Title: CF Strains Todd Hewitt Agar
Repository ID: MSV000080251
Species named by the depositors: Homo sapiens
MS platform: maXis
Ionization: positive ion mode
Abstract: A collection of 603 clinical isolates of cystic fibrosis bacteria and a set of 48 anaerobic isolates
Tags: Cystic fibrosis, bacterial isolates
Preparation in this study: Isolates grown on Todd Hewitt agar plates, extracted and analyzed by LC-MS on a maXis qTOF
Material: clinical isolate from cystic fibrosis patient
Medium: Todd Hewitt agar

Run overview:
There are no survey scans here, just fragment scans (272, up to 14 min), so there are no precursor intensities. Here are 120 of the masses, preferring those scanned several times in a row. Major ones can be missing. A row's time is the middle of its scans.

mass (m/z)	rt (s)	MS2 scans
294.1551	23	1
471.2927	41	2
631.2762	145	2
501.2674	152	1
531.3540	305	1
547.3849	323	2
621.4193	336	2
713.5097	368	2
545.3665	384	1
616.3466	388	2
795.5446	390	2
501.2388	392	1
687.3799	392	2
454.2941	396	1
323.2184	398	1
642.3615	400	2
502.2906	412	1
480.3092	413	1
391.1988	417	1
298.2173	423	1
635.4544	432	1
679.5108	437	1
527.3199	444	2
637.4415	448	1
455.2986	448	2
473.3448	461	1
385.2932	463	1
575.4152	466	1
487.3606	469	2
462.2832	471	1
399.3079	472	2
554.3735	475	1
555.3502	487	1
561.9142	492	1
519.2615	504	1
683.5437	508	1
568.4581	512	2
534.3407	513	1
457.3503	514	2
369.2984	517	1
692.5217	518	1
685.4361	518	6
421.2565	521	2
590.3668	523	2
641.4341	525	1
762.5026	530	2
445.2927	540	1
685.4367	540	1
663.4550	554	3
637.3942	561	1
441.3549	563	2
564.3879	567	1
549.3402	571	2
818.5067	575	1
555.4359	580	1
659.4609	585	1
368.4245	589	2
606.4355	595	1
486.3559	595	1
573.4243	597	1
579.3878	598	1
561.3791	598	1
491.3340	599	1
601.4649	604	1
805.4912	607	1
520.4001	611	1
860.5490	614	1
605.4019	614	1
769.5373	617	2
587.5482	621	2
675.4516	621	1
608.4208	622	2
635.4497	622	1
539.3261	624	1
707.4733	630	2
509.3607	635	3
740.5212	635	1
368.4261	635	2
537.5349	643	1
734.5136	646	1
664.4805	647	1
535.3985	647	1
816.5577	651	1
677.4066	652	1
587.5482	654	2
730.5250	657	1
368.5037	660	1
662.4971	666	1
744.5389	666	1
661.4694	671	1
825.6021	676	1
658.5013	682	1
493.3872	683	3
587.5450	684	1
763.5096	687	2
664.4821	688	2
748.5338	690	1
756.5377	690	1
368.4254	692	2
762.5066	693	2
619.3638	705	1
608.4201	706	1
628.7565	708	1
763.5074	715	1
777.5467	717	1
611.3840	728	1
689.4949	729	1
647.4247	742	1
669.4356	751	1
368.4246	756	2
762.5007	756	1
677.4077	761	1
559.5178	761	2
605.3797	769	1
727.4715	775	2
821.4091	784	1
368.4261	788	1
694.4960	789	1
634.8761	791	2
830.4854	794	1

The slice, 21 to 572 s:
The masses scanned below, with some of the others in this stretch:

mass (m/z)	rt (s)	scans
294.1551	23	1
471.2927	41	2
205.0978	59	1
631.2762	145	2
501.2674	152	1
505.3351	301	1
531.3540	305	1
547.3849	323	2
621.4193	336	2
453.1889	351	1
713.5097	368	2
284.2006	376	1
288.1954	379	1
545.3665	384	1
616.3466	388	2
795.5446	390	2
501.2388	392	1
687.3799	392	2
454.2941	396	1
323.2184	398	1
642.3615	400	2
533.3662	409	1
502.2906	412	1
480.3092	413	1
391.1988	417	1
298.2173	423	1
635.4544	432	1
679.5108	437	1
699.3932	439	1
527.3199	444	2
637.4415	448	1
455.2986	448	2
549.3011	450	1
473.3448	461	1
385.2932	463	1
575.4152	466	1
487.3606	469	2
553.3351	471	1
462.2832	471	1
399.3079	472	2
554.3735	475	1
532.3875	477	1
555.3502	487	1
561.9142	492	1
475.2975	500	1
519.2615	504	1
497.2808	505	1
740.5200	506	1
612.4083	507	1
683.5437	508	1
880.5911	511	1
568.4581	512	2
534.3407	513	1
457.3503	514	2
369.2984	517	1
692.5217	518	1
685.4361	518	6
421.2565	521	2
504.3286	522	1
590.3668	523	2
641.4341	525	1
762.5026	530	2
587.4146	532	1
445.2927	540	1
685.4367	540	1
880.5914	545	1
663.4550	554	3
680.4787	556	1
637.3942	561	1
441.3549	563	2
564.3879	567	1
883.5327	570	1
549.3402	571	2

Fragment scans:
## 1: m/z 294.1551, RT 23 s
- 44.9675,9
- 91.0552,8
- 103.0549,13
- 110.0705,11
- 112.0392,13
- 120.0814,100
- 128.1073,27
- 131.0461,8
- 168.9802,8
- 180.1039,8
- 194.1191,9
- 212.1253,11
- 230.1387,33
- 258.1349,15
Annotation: C12H24NO7+; most likely C12H23NO7 as [M+H]+. No structure assigned. This scan alone may not settle the call.
Ranked candidates for C12H23NO7 [M+H]+:
CC(C)(C)C(N)C(=O)OCC(=O)C(O)C(O)C(O)CO, p=35%
none of these, p=65%
Peaks:
91.0552 C7H7+
103.0549 C8H7+
112.0392 C5H6NO2+
120.0814 C8H10N+
128.1073 C7H14NO+
230.1387 C11H20NO4+ (CH2O2 + H2O lost)
258.1349 C12H20NO5+ (2 H2O lost)

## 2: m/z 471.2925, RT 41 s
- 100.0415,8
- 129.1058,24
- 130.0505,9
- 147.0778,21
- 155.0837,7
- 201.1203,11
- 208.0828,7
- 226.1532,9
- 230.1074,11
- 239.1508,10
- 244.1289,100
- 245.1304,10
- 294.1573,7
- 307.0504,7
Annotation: C21H39N6O6+; most likely C21H38N6O6 as [M+H]+. No structure assigned. This scan alone may not settle the call.
Ranked candidates for C21H38N6O6 [M+H]+:
CC(C)C(NC(=O)C(N)CCCCN)C(=O)N1CCCC1C(=O)NC(CCC(N)=O)C(=O)O (in silico), p=14%
none of these, p=86%
Peaks:
130.0505 C5H8NO3+
155.0837 C12H11+
208.0828 C8H10N5O2+
226.1532 C11H20N3O2+
244.1289 C10H18N3O4+

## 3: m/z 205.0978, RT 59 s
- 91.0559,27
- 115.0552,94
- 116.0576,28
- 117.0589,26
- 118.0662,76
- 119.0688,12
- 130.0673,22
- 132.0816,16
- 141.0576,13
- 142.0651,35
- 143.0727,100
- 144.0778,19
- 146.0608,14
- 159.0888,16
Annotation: [M+H]+ of C11H12N2O2; best candidate, uncertain: Tryptophan, NC(Cc1c[nH]c2ccccc12)C(=O)O.
Ranked candidates for C11H12N2O2 [M+H]+:
Tryptophan, NC(Cc1c[nH]c2ccccc12)C(=O)O, p=51%
none of these, p=49%
Peaks:
115.0552 C9H7+ (C2H6N2O2 lost)
132.0816 C9H10N+ (C2H3NO2 lost)
142.0651 C10H8N+ (CH5NO2 lost)
146.0608 C9H8NO+ (C2H5NO lost)

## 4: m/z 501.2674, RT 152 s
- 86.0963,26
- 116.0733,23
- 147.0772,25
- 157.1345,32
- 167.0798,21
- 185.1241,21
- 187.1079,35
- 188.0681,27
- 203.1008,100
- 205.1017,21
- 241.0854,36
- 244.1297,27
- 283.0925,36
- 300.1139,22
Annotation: Fragments with one fitting formula: 86.0963 C5H12N+.

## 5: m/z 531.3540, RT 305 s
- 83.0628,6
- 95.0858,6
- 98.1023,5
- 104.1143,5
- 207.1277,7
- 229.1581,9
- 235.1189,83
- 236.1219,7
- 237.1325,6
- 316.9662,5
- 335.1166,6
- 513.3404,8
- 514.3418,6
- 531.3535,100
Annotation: Fragments with one fitting formula: 95.0858 C7H11+. Candidate ion formulas, none certain: C29H47N4O5+, score 0.16.

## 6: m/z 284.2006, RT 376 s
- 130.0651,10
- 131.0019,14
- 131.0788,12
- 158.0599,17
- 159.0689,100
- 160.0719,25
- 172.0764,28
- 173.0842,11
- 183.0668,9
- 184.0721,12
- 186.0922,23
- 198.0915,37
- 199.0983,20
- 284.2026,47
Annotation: C19H26NO+; most likely C19H25NO as [M+H]+. No structure assigned.

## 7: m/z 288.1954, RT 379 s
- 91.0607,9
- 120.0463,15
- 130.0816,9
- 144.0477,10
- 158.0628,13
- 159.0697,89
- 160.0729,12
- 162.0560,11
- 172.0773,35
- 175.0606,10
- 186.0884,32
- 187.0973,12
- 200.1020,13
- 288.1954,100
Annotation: The ion is C18H26NO2+. Some main peaks are unassigned, so the spectrum may be mixed.

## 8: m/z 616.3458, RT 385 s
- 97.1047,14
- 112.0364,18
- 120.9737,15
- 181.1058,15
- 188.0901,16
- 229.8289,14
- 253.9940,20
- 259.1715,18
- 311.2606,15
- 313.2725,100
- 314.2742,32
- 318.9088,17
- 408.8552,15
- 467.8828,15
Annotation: Ion formula probably C27H55NO12P+.

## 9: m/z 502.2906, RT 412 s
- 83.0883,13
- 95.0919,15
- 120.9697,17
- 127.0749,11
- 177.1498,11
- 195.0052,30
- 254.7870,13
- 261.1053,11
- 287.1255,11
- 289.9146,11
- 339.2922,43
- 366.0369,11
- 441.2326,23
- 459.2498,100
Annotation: Tentatively the lipid LPE 18:1 (C23H46NO7P, [M+Na]+).
Peaks:
127.0749 C7H11O2+
287.1255 C10H24O7P+
441.2326 C21H39NaO6P+ (C2H7NO lost)
459.2498 C21H41NaO7P+ (C2H5N lost)

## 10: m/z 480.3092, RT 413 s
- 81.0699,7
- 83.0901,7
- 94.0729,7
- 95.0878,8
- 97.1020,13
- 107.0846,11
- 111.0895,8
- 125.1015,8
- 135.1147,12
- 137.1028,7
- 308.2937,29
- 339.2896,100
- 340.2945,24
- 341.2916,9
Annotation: Elutes with scan 9, and the two masses fit one molecule, C23H46NO7P, as [M+Na]+ there and [M+H]+ here. LPE 18:1, C23H46NO7P, [M+H]+; lysophosphatidylethanolamine by its class-specific fragments.
Peaks:
81.0699 C6H9+
97.1020 C7H13+
107.0846 C8H11+
308.2937 C20H38NO+
339.2896 C21H39O3+

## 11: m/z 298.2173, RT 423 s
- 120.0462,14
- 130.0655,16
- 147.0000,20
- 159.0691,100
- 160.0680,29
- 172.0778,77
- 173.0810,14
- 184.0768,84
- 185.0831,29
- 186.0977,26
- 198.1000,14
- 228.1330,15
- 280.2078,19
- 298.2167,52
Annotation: Fragments with one fitting formula: 130.0655 C9H8N+.

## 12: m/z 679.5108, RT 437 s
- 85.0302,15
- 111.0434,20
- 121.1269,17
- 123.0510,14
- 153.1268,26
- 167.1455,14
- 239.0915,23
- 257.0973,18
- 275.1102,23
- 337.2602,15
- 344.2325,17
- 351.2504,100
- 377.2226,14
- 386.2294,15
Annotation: Unknown.

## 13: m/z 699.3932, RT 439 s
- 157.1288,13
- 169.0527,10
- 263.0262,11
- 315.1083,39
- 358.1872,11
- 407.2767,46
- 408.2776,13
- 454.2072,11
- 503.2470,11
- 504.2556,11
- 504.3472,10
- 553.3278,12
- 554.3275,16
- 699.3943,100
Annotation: C34H60NaO13+; most likely C34H60O13 as [M+Na]+. No structure assigned. This scan alone may not settle the call.
Ranked candidates for C34H60O13 [M+Na]+:
CCCCCCCC=CC(CC(=O)O)OC(=O)CC(CCCCCCC)OC1OC(C)C(O)C(O)C1OC1OC(C)C(O)C(O)C1O (in silico), p=11%
none of these, p=89%
Peaks:
315.1083 C14H19O8+
699.3943 C34H60NaO13+ (precursor)

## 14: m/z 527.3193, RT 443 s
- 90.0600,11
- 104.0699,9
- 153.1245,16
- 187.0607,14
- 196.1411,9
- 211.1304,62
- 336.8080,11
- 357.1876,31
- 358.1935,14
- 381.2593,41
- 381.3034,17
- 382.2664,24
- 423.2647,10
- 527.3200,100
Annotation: Likely Rha-C10-C10, CCCCCCCC(CC(=O)O)OC(=O)CC(CCCCCCC)OC1OC(C)C(O)C(O)C1O or a close isomer (C26H48O9, [M+Na]+).
Ranked candidates for C26H48O9 [M+Na]+:
Rha-C10-C10, CCCCCCCC(CC(=O)O)OC(=O)CC(CCCCCCC)OC1OC(C)C(O)C(O)C1O, p=43%
CC1OC(OCCCCCCCCCC(=O)OCCCCCCCCCC(=O)O)C(O)C(O)C1O, p=5%
CCCCCCCCC(OC(=O)CC(CCCCCCC)OC1OC(C)C(O)C(O)C1O)C(=O)O, p=4%
none of these, p=48%
Peaks:
153.1245 C8H18NaO+
187.0607 C8H11O5+
381.2593 C20H38NaO5+
527.3200 C26H48NaO9+ (precursor)

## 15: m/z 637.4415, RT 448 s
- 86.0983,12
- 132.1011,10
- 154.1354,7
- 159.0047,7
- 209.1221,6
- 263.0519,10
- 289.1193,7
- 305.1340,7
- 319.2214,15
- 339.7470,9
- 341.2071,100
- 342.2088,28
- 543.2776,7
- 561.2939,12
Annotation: Ion formula probably C35H61N2O8+.
Peaks:
132.1011 C6H14NO2+
319.2214 C15H31N2O5+

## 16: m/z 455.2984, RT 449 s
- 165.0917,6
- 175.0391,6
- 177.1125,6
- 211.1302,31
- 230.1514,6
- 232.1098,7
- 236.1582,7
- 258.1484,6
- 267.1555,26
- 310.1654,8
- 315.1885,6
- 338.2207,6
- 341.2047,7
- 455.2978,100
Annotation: Ion formula probably C23H44NaO7+. This scan alone may not settle the call.

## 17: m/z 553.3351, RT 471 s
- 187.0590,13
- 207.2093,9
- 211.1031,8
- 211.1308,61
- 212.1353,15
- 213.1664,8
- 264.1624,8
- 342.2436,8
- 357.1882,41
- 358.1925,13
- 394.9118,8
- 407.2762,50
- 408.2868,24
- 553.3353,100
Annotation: C28H50NaO9+; most likely C28H50O9 as [M+Na]+. No structure assigned. Class: Fatty Acyls. This scan alone may not settle the call.
Ranked candidates for C28H50O9 [M+Na]+:
CCCCCCC=CCC(CC(=O)OC(CCCCCCC)CC(=O)O)OC1OC(C)C(O)C(O)C1O, p=11%
CCCCCCCC=CC(CC(=O)O)OC(=O)CC(CCCCCCC)OC1OC(C)C(O)C(O)C1O (in silico), p=10%
none of these, p=79%
Peaks:
187.0590 C8H11O5+
407.2762 C22H40NaO5+
553.3353 C28H50NaO9+ (precursor)

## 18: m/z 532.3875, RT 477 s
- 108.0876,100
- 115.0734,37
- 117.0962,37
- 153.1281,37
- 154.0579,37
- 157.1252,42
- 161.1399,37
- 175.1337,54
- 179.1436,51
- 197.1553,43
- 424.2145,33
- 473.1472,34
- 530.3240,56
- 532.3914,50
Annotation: Fragments with one fitting formula: 161.1399 C6H17N4O+, 153.1281 C10H17O+.

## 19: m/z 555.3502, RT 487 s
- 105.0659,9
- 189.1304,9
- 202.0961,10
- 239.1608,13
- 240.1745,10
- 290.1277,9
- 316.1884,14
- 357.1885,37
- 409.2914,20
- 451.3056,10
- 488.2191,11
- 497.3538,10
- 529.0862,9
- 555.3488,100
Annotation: Ion formula probably C28H52NaO9+. This scan alone may not settle the call.

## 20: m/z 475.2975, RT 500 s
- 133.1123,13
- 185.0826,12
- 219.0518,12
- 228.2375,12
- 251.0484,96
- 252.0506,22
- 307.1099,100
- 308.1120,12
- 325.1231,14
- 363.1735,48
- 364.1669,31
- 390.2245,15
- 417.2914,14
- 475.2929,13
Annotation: Ion formula probably C28H44O4P+.

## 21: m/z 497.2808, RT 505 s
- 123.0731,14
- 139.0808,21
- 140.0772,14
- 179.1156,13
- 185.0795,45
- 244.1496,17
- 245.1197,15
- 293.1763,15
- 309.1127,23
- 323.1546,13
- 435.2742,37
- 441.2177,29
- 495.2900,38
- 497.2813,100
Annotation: Ion formula probably C28H43NaO4P+. Another ion of the same compound would help confirm this.

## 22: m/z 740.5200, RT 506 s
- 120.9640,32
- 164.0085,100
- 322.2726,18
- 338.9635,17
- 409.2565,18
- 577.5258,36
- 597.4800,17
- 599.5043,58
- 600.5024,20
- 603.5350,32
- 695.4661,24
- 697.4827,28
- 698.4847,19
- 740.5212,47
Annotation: C39H76NNaO8P+; most likely C39H76NO8P as [M+Na]+. No structure assigned.
Peaks:
164.0085 C2H8NNaO4P+
577.5258 C34H74O4P+
600.5024 C33H72NNaO4P+

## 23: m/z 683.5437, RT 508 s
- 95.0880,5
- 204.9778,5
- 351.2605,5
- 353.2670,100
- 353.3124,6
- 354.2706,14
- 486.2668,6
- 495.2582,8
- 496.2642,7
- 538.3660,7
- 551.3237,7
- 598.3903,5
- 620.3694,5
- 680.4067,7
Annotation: The ion is C38H76NaO8+. This scan alone may not settle the call.

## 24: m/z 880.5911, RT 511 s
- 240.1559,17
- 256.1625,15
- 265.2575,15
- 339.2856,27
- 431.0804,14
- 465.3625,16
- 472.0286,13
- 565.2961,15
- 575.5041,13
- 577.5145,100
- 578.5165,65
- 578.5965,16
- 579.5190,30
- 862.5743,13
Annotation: C45H87NO13P+; most likely C45H83O13P as [M+NH4]+. No structure assigned. Class: Glycerophospholipids.
Peaks:
339.2856 C21H39O3+
565.2961 C23H50O13P+
575.5041 C37H67O4+
577.5145 C37H69O4+
862.5743 C45H85NO12P+ (H2O lost)

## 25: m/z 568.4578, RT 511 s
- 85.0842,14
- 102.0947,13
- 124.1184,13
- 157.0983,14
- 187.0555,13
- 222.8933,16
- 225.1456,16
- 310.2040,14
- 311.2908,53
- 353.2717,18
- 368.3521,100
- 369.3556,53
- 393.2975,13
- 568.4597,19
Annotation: Ion formula probably C33H62NO6+.

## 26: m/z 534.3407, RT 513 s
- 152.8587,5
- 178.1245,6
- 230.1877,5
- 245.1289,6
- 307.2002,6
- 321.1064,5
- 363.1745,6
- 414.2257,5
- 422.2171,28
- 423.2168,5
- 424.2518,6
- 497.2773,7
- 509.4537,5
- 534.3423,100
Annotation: No annotation.

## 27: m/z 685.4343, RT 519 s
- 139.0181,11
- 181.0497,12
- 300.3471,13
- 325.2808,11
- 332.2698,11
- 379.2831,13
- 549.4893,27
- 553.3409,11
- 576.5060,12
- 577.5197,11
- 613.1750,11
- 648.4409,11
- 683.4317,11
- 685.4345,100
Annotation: The ion is C42H63NaO4P+. Another ion of the same compound would help confirm this.

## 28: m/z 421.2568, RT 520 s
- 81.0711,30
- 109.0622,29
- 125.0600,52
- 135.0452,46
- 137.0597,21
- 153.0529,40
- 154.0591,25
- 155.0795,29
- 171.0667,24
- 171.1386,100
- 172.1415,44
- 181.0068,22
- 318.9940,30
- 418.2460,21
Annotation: Fragments with one fitting formula: 171.1386 C10H19O2+, 125.0600 C7H9O2+.

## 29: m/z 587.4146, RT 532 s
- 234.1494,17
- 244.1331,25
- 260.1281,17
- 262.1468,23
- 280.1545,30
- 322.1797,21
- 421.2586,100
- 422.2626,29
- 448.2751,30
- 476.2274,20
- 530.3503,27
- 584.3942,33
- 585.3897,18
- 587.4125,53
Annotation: No confident match or formula.

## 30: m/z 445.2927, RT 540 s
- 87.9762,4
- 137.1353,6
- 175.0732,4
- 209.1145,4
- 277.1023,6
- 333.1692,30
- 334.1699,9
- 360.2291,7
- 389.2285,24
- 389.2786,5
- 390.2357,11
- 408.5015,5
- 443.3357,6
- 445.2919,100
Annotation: Ion formula probably C25H42NaO5+. Another ion of the same compound would help confirm this.

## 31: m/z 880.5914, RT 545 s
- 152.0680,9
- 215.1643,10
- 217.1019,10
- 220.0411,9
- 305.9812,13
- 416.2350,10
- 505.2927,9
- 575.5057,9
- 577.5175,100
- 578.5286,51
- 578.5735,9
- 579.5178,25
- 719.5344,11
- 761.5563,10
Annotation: Ion formula probably C45H87NO13P+. Class: Glycerophospholipids.
Peaks:
215.1643 C12H23O3+
217.1019 C17H13+
505.2927 C25H46O8P+
575.5057 C37H67O4+
577.5175 C37H69O4+
578.5286 C33H73NO4P+
719.5344 C43H76O6P+
761.5563 C38H82O12P+

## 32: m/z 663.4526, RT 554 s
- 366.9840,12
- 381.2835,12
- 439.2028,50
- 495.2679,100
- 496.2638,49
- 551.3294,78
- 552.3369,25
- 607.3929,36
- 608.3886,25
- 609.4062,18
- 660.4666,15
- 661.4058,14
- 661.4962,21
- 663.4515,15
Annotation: Tentatively Tris(2,4-di-tert-butylphenyl)phosphate, CC(C)(C)c1ccc(OP(=O)(Oc2ccc(C(C)(C)C)cc2C(C)(C)C)Oc2ccc(C(C)(C)C)cc2C(C)(C)C)c(C(C)(C)C)c1 or a related isomer (C42H63O4P, [M+H]+). Class: Organic phosphoric acids and derivatives.
Ranked candidates for C42H63O4P [M+H]+:
Tris(2,4-di-tert-butylphenyl)phosphate, CC(C)(C)c1ccc(OP(=O)(Oc2ccc(C(C)(C)C)cc2C(C)(C)C)Oc2ccc(C(C)(C)C)cc2C(C)(C)C)c(C(C)(C)C)c1, p=43%
tris(2,6-ditert-butylphenyl) phosphate, CC(C)(C)c1cccc(C(C)(C)C)c1OP(=O)(Oc1c(C(C)(C)C)cccc1C(C)(C)C)Oc1c(C(C)(C)C)cccc1C(C)(C)C, p=8%
tris(2,3-ditert-butylphenyl) phosphate, CC(C)(C)c1cccc(OP(=O)(Oc2cccc(C(C)(C)C)c2C(C)(C)C)Oc2cccc(C(C)(C)C)c2C(C)(C)C)c1C(C)(C)C, p=4%
tris(2,5-ditert-butylphenyl) phosphate, CC(C)(C)c1ccc(C(C)(C)C)c(OP(=O)(Oc2cc(C(C)(C)C)ccc2C(C)(C)C)Oc2cc(C(C)(C)C)ccc2C(C)(C)C)c1, p=3%
none of these, p=42%
Peaks:
439.2028 C26H32O4P+
495.2679 C30H40O4P+
551.3294 C34H48O4P+
607.3929 C38H56O4P+ (C4H8 lost)
609.4062 C38H58O4P+ (C4H6 lost)
663.4515 C42H64O4P+ (precursor)

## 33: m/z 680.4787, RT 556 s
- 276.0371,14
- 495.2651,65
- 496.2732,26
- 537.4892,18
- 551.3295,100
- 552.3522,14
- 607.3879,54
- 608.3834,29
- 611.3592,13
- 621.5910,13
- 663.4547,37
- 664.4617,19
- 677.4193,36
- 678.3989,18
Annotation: Elutes with scan 32, and the two masses fit one molecule, C42H63O4P, as [M+H]+ there and [M+NH4]+ here. The ion is then C42H67NO4P+.
Peaks:
495.2651 C30H40O4P+
551.3295 C34H48O4P+
607.3879 C38H56O4P+ (C4H11N lost)
608.3834 C37H55NO4P+ (C5H12 lost)
663.4547 C42H64O4P+ (NH3 lost)

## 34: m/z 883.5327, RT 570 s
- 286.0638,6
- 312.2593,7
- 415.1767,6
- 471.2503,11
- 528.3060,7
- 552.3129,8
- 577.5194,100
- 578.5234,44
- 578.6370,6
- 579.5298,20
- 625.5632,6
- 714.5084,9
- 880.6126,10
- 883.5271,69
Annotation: Ion formula probably C45H81NaO13P+. Another ion of the same compound would help confirm this.

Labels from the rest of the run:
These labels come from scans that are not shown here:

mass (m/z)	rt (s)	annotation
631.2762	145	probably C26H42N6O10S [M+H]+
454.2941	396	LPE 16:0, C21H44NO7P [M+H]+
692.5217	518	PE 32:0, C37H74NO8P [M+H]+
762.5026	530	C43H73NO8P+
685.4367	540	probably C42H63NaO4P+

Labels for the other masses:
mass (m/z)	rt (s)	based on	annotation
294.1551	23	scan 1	probably C12H23NO7 [M+H]+
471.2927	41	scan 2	probably C21H38N6O6 [M+H]+
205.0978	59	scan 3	tentatively Tryptophan, C11H12N2O2 [M+H]+
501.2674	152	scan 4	unassigned
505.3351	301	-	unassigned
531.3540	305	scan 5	unassigned
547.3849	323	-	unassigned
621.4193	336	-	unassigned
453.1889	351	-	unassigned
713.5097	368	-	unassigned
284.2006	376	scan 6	probably C19H25NO [M+H]+
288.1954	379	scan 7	probably C18H26NO2+ (the spectrum may be mixed)
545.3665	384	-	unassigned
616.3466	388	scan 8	tentatively C27H55NO12P+
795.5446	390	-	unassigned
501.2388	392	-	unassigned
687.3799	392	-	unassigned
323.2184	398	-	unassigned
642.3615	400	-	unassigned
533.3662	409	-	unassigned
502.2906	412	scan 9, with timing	probably [M+Na]+ of the molecule that gives 480.3092 (LPE 18:1)
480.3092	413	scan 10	LPE 18:1, C23H46NO7P [M+H]+
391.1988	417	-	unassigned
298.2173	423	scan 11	unassigned
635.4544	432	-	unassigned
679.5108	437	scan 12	unassigned
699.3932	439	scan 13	probably C34H60O13 [M+Na]+
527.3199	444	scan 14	likely Rha-C10-C10 or an isomer, C26H48O9 [M+Na]+
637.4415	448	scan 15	tentatively C35H61N2O8+
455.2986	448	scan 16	tentatively C23H44NaO7+
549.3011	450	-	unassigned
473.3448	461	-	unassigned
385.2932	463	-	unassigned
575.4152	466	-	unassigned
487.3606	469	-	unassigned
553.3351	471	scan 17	probably C28H50O9 [M+Na]+
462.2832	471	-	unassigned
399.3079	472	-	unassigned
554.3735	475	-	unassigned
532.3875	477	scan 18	unassigned
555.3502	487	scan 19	tentatively C28H52NaO9+
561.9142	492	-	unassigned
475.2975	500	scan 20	tentatively C28H44O4P+
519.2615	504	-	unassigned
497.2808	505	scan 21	tentatively C28H43NaO4P+
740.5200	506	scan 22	probably C39H76NO8P [M+Na]+
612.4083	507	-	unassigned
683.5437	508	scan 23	probably C38H76NaO8+
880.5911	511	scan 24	probably C45H83O13P [M+NH4]+
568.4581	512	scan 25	tentatively C33H62NO6+
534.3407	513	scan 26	unassigned
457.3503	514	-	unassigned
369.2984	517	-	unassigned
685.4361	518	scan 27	probably C42H63NaO4P+
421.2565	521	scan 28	unassigned
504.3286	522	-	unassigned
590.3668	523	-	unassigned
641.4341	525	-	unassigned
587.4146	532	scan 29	unassigned
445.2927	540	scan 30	tentatively C25H42NaO5+
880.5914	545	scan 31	tentatively C45H87NO13P+
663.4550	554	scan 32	tentatively Tris(2,4-di-tert-butylphenyl)phosphate or an isomer, C42H63O4P [M+H]+, usually a lab contaminant
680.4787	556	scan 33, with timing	probably [M+NH4]+ of the molecule that gives 663.4550 (tentatively Tris(2,4-di-tert-butylphenyl)phosphate or an isomer), usually a lab contaminant
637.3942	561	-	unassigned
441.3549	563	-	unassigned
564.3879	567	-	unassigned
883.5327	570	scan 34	tentatively C45H81NaO13P+
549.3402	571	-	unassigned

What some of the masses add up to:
- At 413 s, 2 masses probably come from one molecule, LPE 18:1 (C23H46NO7P): 480.3092 [M+H]+ and 502.2906 [M+Na]+.
- At 554 s, 2 masses probably come from one molecule, tentatively Tris(2,4-di-tert-butylphenyl)phosphate or an isomer (C42H63O4P), usually a lab contaminant: 663.4550 [M+H]+ and 680.4787 [M+NH4]+.